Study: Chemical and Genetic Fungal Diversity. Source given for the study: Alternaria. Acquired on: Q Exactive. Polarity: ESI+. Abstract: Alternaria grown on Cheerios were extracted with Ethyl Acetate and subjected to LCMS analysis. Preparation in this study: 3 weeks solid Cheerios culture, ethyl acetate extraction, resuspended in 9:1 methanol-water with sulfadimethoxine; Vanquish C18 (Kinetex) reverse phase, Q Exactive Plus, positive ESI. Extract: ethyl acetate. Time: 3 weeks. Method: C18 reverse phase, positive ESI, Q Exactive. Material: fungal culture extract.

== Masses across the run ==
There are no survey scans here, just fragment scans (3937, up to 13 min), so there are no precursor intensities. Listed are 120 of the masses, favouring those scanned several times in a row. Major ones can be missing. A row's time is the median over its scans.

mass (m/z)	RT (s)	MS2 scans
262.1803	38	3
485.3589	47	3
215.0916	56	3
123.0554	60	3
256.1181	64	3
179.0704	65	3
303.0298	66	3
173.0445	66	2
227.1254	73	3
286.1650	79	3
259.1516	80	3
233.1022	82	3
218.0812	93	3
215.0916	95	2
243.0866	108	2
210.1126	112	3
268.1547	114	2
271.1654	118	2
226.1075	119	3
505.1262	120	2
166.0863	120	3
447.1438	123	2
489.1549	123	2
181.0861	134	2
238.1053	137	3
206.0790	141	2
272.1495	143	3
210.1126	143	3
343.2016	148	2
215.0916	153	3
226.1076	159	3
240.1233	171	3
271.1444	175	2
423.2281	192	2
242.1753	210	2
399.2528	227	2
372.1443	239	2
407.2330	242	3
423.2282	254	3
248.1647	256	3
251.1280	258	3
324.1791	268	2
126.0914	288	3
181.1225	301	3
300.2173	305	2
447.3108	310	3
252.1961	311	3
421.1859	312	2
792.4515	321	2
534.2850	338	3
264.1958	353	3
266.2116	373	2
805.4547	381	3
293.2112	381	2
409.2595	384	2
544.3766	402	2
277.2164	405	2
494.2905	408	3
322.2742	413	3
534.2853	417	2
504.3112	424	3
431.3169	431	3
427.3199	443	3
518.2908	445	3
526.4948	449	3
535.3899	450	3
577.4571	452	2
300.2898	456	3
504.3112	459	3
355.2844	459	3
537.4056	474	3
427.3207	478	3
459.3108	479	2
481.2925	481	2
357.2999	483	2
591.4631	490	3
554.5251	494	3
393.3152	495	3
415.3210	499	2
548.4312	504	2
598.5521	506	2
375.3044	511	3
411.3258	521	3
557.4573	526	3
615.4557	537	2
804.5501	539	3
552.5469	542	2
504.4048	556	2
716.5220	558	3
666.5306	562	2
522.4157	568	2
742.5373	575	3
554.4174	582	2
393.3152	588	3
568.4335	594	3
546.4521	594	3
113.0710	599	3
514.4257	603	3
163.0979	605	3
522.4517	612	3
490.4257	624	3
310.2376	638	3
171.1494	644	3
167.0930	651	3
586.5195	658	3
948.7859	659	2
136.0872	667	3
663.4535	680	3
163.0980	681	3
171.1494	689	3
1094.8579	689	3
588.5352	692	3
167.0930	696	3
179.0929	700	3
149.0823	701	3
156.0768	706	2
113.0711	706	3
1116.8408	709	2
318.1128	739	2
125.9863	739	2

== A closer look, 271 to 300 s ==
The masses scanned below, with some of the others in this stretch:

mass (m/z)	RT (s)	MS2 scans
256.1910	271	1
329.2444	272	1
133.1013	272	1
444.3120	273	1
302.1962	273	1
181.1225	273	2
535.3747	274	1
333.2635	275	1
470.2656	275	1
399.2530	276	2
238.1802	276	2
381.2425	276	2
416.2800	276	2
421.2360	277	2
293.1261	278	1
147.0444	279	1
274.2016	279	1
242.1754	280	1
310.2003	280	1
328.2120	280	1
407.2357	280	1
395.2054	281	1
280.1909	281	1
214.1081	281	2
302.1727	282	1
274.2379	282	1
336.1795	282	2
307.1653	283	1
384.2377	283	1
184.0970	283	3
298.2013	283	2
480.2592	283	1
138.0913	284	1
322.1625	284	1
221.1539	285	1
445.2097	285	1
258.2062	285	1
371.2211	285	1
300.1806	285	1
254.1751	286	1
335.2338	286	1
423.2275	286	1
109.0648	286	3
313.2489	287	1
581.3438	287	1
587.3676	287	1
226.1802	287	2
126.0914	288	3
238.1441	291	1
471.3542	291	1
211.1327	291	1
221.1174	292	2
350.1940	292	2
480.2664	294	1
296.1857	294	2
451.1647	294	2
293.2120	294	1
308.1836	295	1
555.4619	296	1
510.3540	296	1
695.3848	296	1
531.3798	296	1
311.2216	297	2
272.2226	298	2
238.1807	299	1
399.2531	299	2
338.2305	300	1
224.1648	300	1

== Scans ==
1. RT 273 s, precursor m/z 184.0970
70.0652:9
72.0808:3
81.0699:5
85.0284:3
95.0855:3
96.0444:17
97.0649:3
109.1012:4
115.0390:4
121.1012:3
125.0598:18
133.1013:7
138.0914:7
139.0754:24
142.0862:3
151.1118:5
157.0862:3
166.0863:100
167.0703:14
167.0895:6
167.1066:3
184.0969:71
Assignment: Peaks explained: 166.0863 C9H12NO2+, 139.0754 C8H11O2+. Ion C9H14NO3+, likely [M+H]+ of C9H13NO3; structure open. Estimated probability 0.80.
Candidates for C9H13NO3 [M+H]+, with the chance of each:
- 0.16 3-Aipta, CC(=O)C1=C(O)C(C(C)C)NC1=O
- 0.84 other

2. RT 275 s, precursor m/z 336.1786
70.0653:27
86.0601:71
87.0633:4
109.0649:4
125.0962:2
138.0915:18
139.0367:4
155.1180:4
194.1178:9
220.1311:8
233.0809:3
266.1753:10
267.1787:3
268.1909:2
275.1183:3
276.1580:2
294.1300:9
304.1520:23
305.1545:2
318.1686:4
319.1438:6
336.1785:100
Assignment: Best ion formula, uncertain: C16H27NNaO5+. This ion alone may not settle the call. Estimated probability 0.88.

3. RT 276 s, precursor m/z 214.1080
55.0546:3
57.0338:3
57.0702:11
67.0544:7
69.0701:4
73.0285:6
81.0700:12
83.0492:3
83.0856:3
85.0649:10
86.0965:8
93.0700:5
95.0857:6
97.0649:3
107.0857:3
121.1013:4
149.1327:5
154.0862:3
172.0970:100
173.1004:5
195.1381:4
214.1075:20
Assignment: Peaks explained: 172.0970 C8H14NO3+, 81.0700 C6H9+. Ion formula C10H16NO4+; adduct and structure open. Estimated probability 1.00.

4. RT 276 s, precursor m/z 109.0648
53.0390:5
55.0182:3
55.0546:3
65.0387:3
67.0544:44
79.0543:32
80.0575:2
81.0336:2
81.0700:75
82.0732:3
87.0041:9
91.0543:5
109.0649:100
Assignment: Ion formula C7H9O+; adduct and structure open. Estimated probability 1.00.

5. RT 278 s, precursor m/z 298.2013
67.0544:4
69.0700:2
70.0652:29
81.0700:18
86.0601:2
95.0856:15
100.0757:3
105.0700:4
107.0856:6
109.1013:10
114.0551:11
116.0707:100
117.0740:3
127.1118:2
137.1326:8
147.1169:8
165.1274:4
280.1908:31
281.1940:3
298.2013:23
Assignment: Assigned ions: 280.1908 C16H26NO3+, 116.0707 C5H10NO2+. Level 3: related to the [M+H]+ ion of 3-hydroxydecanoyl proline, CCCCCCCC(O)CC(=O)N1CCCC1C(=O)O, with +C (+12.0000 Da). Ion C16H28NO4+, neutral C16H27NO4. The link is tentative.

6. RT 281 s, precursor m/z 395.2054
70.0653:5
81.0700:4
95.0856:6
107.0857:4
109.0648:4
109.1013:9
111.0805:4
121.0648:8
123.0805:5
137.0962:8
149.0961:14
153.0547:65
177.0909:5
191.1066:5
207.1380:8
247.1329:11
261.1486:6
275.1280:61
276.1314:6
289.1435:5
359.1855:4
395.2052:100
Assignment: Assigned ions: 275.1280 C16H19O4+, 153.0547 C8H9O3+. Ion C21H31O7+, likely [M+H]+ of C21H30O7; structure open. Estimated probability 0.93.
Candidates for C21H30O7 [M+H]+, with the chance of each:
- 0.38 Emerone C, Cc1oc(=O)c2c(c1C)OC1(C)C(C2)C(C)C(C)(O)OC1C(O)C(=O)C(C)C
- 0.62 other

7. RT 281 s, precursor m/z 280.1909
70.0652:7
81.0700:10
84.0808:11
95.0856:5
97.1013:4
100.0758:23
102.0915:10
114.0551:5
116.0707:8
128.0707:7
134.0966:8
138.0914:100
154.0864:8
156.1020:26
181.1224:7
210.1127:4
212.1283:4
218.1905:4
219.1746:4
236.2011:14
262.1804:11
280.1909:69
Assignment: Fragments: 156.1020 C8H14NO2+, 138.0914 C8H12NO+, 100.0758 C5H10NO+. Ion formula C16H26NO3+; adduct and structure open. Estimated probability 0.99.

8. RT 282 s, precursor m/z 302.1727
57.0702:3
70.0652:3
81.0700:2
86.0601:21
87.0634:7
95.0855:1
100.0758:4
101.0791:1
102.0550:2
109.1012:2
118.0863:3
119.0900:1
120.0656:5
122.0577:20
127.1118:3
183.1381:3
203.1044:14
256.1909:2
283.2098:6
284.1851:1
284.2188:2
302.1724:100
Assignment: Fragment formulas: 203.1044 C11H16NaO2+, 122.0577 C5H9NNaO+, 120.0656 C4H10NO3+, 86.0601 C4H8NO+. Best ion formula, uncertain: C16H25NNaO3+. Estimated probability 0.82.

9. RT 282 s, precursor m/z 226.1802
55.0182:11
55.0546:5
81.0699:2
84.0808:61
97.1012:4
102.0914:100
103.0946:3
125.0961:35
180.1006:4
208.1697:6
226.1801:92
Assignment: Fragments: 208.1697 C13H22NO+, 125.0961 C8H13O+, 102.0914 C5H12NO+, 84.0808 C5H10N+, 55.0546 C4H7+, 55.0182 C3H3O+. Ion formula C13H24NO2+; adduct and structure open. Estimated probability 1.00.

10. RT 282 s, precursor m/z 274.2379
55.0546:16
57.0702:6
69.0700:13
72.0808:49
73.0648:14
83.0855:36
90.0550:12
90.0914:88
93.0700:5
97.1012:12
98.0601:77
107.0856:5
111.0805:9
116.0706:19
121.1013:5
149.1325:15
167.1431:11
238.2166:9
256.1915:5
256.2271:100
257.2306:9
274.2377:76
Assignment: Fragment formulas: 256.2271 C15H30NO2+, 98.0601 C5H8NO+, 90.0914 C4H12NO+. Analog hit: 3-hydroxytridecanoyl alanine | CCCCCCCCCCC(O)CC(=O)NC(C)C(=O)O | [M+H]+ | delta -27.9949 | -CO. Formula C15H31NO3, [M+H]+. The formula is firmer than the structure.

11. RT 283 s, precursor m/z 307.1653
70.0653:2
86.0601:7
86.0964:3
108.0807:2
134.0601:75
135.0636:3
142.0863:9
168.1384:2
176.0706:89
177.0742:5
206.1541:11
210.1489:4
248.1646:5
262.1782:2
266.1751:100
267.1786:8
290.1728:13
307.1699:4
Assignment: Best ion formula, uncertain: C16H23N2O4+. This spectrum alone may not be enough to confirm it. Estimated probability 0.63.

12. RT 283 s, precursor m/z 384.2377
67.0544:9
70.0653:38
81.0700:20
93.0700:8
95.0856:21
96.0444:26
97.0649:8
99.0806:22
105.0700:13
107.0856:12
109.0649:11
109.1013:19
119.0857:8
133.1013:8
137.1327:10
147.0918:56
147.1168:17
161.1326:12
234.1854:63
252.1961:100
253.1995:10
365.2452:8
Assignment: Best ion formula, uncertain: C20H34NO6+. This scan alone may not settle the call. Estimated probability 0.75.

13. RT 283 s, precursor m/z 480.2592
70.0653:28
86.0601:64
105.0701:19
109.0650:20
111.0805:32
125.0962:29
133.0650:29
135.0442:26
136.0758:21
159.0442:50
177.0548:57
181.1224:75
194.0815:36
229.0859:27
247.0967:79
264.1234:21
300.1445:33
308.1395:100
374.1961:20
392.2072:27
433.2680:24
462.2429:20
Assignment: Assigned ions: 247.0967 C14H15O4+, 194.0815 C10H12NO3+, 181.1224 C11H17O2+, 177.0548 C10H9O3+, 159.0442 C10H7O2+, 86.0601 C4H8NO+. Best ion formula, uncertain: C25H38NO8+. Estimated probability 0.90.

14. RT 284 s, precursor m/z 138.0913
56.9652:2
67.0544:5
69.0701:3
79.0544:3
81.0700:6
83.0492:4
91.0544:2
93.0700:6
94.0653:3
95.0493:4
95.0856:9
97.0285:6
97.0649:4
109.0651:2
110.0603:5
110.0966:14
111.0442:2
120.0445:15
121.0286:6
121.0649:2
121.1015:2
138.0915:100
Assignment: Ion formula C8H12NO+; adduct and structure open. Estimated probability 0.98.

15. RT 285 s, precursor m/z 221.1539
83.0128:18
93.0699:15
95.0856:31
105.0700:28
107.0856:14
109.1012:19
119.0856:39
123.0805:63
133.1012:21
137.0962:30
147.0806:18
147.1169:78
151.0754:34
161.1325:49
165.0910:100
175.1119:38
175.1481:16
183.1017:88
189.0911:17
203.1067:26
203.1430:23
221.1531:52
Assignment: Fragments: 165.0910 C10H13O2+, 147.1169 C11H15+, 123.0805 C8H11O+. Ion formula C14H21O2+; adduct and structure open. Estimated probability 0.98.

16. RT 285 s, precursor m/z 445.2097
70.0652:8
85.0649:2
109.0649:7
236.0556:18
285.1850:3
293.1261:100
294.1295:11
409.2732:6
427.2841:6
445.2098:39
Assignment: Low-mass fragments fit 109.0649 C7H9O+, 70.0652 C4H8N+.

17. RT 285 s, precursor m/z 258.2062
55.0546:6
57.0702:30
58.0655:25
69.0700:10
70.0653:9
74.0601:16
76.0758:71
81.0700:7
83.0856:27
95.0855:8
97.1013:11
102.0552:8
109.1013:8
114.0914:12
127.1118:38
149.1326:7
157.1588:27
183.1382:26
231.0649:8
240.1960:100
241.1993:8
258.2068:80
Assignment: Fragment formulas: 240.1960 C14H26NO2+, 127.1118 C8H15O+, 76.0758 C3H10NO+. Ion formula C14H28NO3+; adduct and structure open. Estimated probability 1.00.

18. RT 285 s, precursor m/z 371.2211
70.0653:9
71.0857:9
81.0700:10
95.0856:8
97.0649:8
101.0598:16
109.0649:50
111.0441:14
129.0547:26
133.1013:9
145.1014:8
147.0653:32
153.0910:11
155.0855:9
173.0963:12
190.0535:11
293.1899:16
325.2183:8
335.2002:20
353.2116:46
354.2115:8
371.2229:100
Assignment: Level 4: C23H31O4+.

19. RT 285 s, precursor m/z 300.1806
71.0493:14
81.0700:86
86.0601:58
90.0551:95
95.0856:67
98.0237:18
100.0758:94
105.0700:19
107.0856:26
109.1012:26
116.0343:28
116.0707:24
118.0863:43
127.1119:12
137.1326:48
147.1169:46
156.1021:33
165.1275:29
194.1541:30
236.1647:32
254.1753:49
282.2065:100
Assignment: Fragment formulas: 100.0758 C5H10NO+, 90.0551 C3H8NO2+. Ion formula C15H26NO5+; adduct and structure open. Estimated probability 1.00. Class: Carboxylic acids and derivatives.

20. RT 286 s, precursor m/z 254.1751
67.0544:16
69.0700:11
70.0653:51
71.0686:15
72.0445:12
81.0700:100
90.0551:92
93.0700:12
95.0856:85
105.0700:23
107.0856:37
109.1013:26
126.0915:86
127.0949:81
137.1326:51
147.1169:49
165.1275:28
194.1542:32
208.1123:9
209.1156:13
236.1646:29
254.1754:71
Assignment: Assigned ions: 137.1326 C10H17+, 126.0915 C7H12NO+, 95.0856 C7H11+, 90.0551 C3H8NO2+, 81.0700 C6H9+, 70.0653 C4H8N+. Ion formula C14H24NO3+; adduct and structure open. Estimated probability 1.00.

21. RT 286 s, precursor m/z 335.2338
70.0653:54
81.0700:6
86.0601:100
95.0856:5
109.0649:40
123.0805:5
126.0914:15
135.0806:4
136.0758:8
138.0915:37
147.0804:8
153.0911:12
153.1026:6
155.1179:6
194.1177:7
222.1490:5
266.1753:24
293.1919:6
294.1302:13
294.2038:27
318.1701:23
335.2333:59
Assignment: Low-mass fragments fit 138.0915 C8H12NO+, 126.0914 C7H12NO+, 109.0649 C7H9O+, 86.0601 C4H8NO+, 70.0653 C4H8N+.

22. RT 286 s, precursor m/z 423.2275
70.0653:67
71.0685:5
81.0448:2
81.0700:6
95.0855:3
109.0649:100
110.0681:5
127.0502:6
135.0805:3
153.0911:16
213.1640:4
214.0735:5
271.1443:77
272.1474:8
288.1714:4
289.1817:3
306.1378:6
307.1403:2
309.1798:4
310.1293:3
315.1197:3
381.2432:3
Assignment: Tentative formulas, best first: C25H31N2O4+, score 0.65. The first would be C25H30N2O4 as [M+H]+. If C25H31N2O4+: peaks explained: 271.1443 C16H19N2O2+, 153.0911 C9H13O2+, 127.0502 C5H7N2O2+, 109.0649 C7H9O+, 81.0700 C6H9+, 70.0653 C4H8N+.

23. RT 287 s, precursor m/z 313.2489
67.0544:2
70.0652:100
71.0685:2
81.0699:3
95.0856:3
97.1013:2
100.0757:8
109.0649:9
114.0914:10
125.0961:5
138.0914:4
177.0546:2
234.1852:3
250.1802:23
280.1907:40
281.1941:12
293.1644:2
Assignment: Assigned ions: 250.1802 C15H24NO2+, 114.0914 C6H12NO+, 70.0652 C4H8N+. Ion C17H33N2O3+, likely [M+H]+ of C17H32N2O3; structure open. Estimated probability 0.83.

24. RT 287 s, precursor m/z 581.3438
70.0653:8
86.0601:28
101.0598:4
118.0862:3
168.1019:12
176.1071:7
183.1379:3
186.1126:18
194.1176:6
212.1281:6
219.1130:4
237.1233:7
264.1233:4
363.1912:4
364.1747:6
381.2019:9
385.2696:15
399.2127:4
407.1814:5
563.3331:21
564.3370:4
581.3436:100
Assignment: Best ion formula, uncertain: C30H49N2O9+. Estimated probability 0.63.

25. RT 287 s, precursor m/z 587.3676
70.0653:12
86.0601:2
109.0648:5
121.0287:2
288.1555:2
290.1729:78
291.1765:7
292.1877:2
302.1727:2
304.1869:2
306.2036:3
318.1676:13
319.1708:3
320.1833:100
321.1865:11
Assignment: Low-mass fragments fit 109.0648 C7H9O+, 70.0653 C4H8N+.

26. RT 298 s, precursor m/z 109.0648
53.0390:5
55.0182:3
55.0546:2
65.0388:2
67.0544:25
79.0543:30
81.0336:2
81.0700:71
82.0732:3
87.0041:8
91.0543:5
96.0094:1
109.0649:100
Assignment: Assigned ions: 81.0700 C6H9+, 79.0543 C6H7+, 67.0544 C5H7+. Ion formula C7H9O+; adduct and structure open. Estimated probability 1.00.

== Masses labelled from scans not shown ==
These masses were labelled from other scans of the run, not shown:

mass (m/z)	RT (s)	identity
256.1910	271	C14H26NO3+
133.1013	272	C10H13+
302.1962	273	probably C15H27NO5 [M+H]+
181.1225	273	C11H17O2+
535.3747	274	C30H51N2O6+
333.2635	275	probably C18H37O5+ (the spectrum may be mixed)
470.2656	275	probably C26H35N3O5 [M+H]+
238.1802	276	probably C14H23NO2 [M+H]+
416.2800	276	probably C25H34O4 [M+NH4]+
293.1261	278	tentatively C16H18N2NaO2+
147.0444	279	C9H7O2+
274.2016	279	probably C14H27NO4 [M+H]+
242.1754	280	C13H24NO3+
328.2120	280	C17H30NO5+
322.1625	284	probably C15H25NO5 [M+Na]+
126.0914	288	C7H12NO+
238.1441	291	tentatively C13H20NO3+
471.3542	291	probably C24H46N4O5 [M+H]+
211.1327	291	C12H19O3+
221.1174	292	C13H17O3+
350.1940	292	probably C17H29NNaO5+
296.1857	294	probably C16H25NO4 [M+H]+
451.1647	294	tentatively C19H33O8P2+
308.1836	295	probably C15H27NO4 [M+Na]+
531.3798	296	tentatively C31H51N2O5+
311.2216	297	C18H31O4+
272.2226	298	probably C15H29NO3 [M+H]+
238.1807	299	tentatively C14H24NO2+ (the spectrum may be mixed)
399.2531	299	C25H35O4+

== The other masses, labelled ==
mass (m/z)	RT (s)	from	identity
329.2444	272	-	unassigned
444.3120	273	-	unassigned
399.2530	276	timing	probably [M+H]+ of the molecule that gives 416.2800 (C25H34O4)
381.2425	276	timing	probably [M+H-H2O]+ of the molecule that gives 416.2800 (C25H34O4)
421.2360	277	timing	probably [M+Na]+ of the molecule that gives 416.2800 (C25H34O4)
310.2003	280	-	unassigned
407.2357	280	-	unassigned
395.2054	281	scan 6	probably C21H30O7 [M+H]+
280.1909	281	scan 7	C16H26NO3+
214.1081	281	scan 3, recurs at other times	C10H16NO4+ (perhaps background, or a peak's tail)
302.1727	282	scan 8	tentatively C16H25NNaO3+
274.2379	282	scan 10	probably C15H31NO3 [M+H]+
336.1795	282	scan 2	tentatively C16H27NNaO5+
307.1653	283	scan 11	tentatively C16H23N2O4+
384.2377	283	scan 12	tentatively C20H34NO6+
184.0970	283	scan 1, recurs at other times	probably C9H13NO3 [M+H]+ (perhaps background, or a peak's tail)
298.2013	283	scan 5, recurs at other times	probably C16H27NO4 [M+H]+ (perhaps background, or a peak's tail)
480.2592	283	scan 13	tentatively C25H38NO8+
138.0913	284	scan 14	C8H12NO+
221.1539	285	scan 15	C14H21O2+
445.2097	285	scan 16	unassigned
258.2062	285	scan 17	C14H28NO3+
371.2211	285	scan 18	C23H31O4+
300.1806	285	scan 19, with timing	probably [M+H]+ of the molecule that gives 322.1625 (C15H25NO5)
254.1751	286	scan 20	C14H24NO3+
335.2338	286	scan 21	unassigned
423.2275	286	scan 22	unassigned
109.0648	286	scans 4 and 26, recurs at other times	C7H9O+ (perhaps background, or a peak's tail)
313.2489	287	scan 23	probably C17H32N2O3 [M+H]+
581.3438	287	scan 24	tentatively C30H49N2O9+
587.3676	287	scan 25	unassigned
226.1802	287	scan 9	C13H24NO2+
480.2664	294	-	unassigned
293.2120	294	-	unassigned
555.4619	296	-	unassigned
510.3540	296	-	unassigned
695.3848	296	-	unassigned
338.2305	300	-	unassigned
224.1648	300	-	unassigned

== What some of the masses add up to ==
- At 276 s, 4 masses probably come from one molecule, C25H34O4: 416.2800 [M+NH4]+, 399.2530 [M+H]+, 421.2360 [M+Na]+ and 381.2425 [M+H-H2O]+.
- At 284 s, 2 masses probably come from one molecule, C15H25NO5: 322.1625 [M+Na]+ and 300.1806 [M+H]+.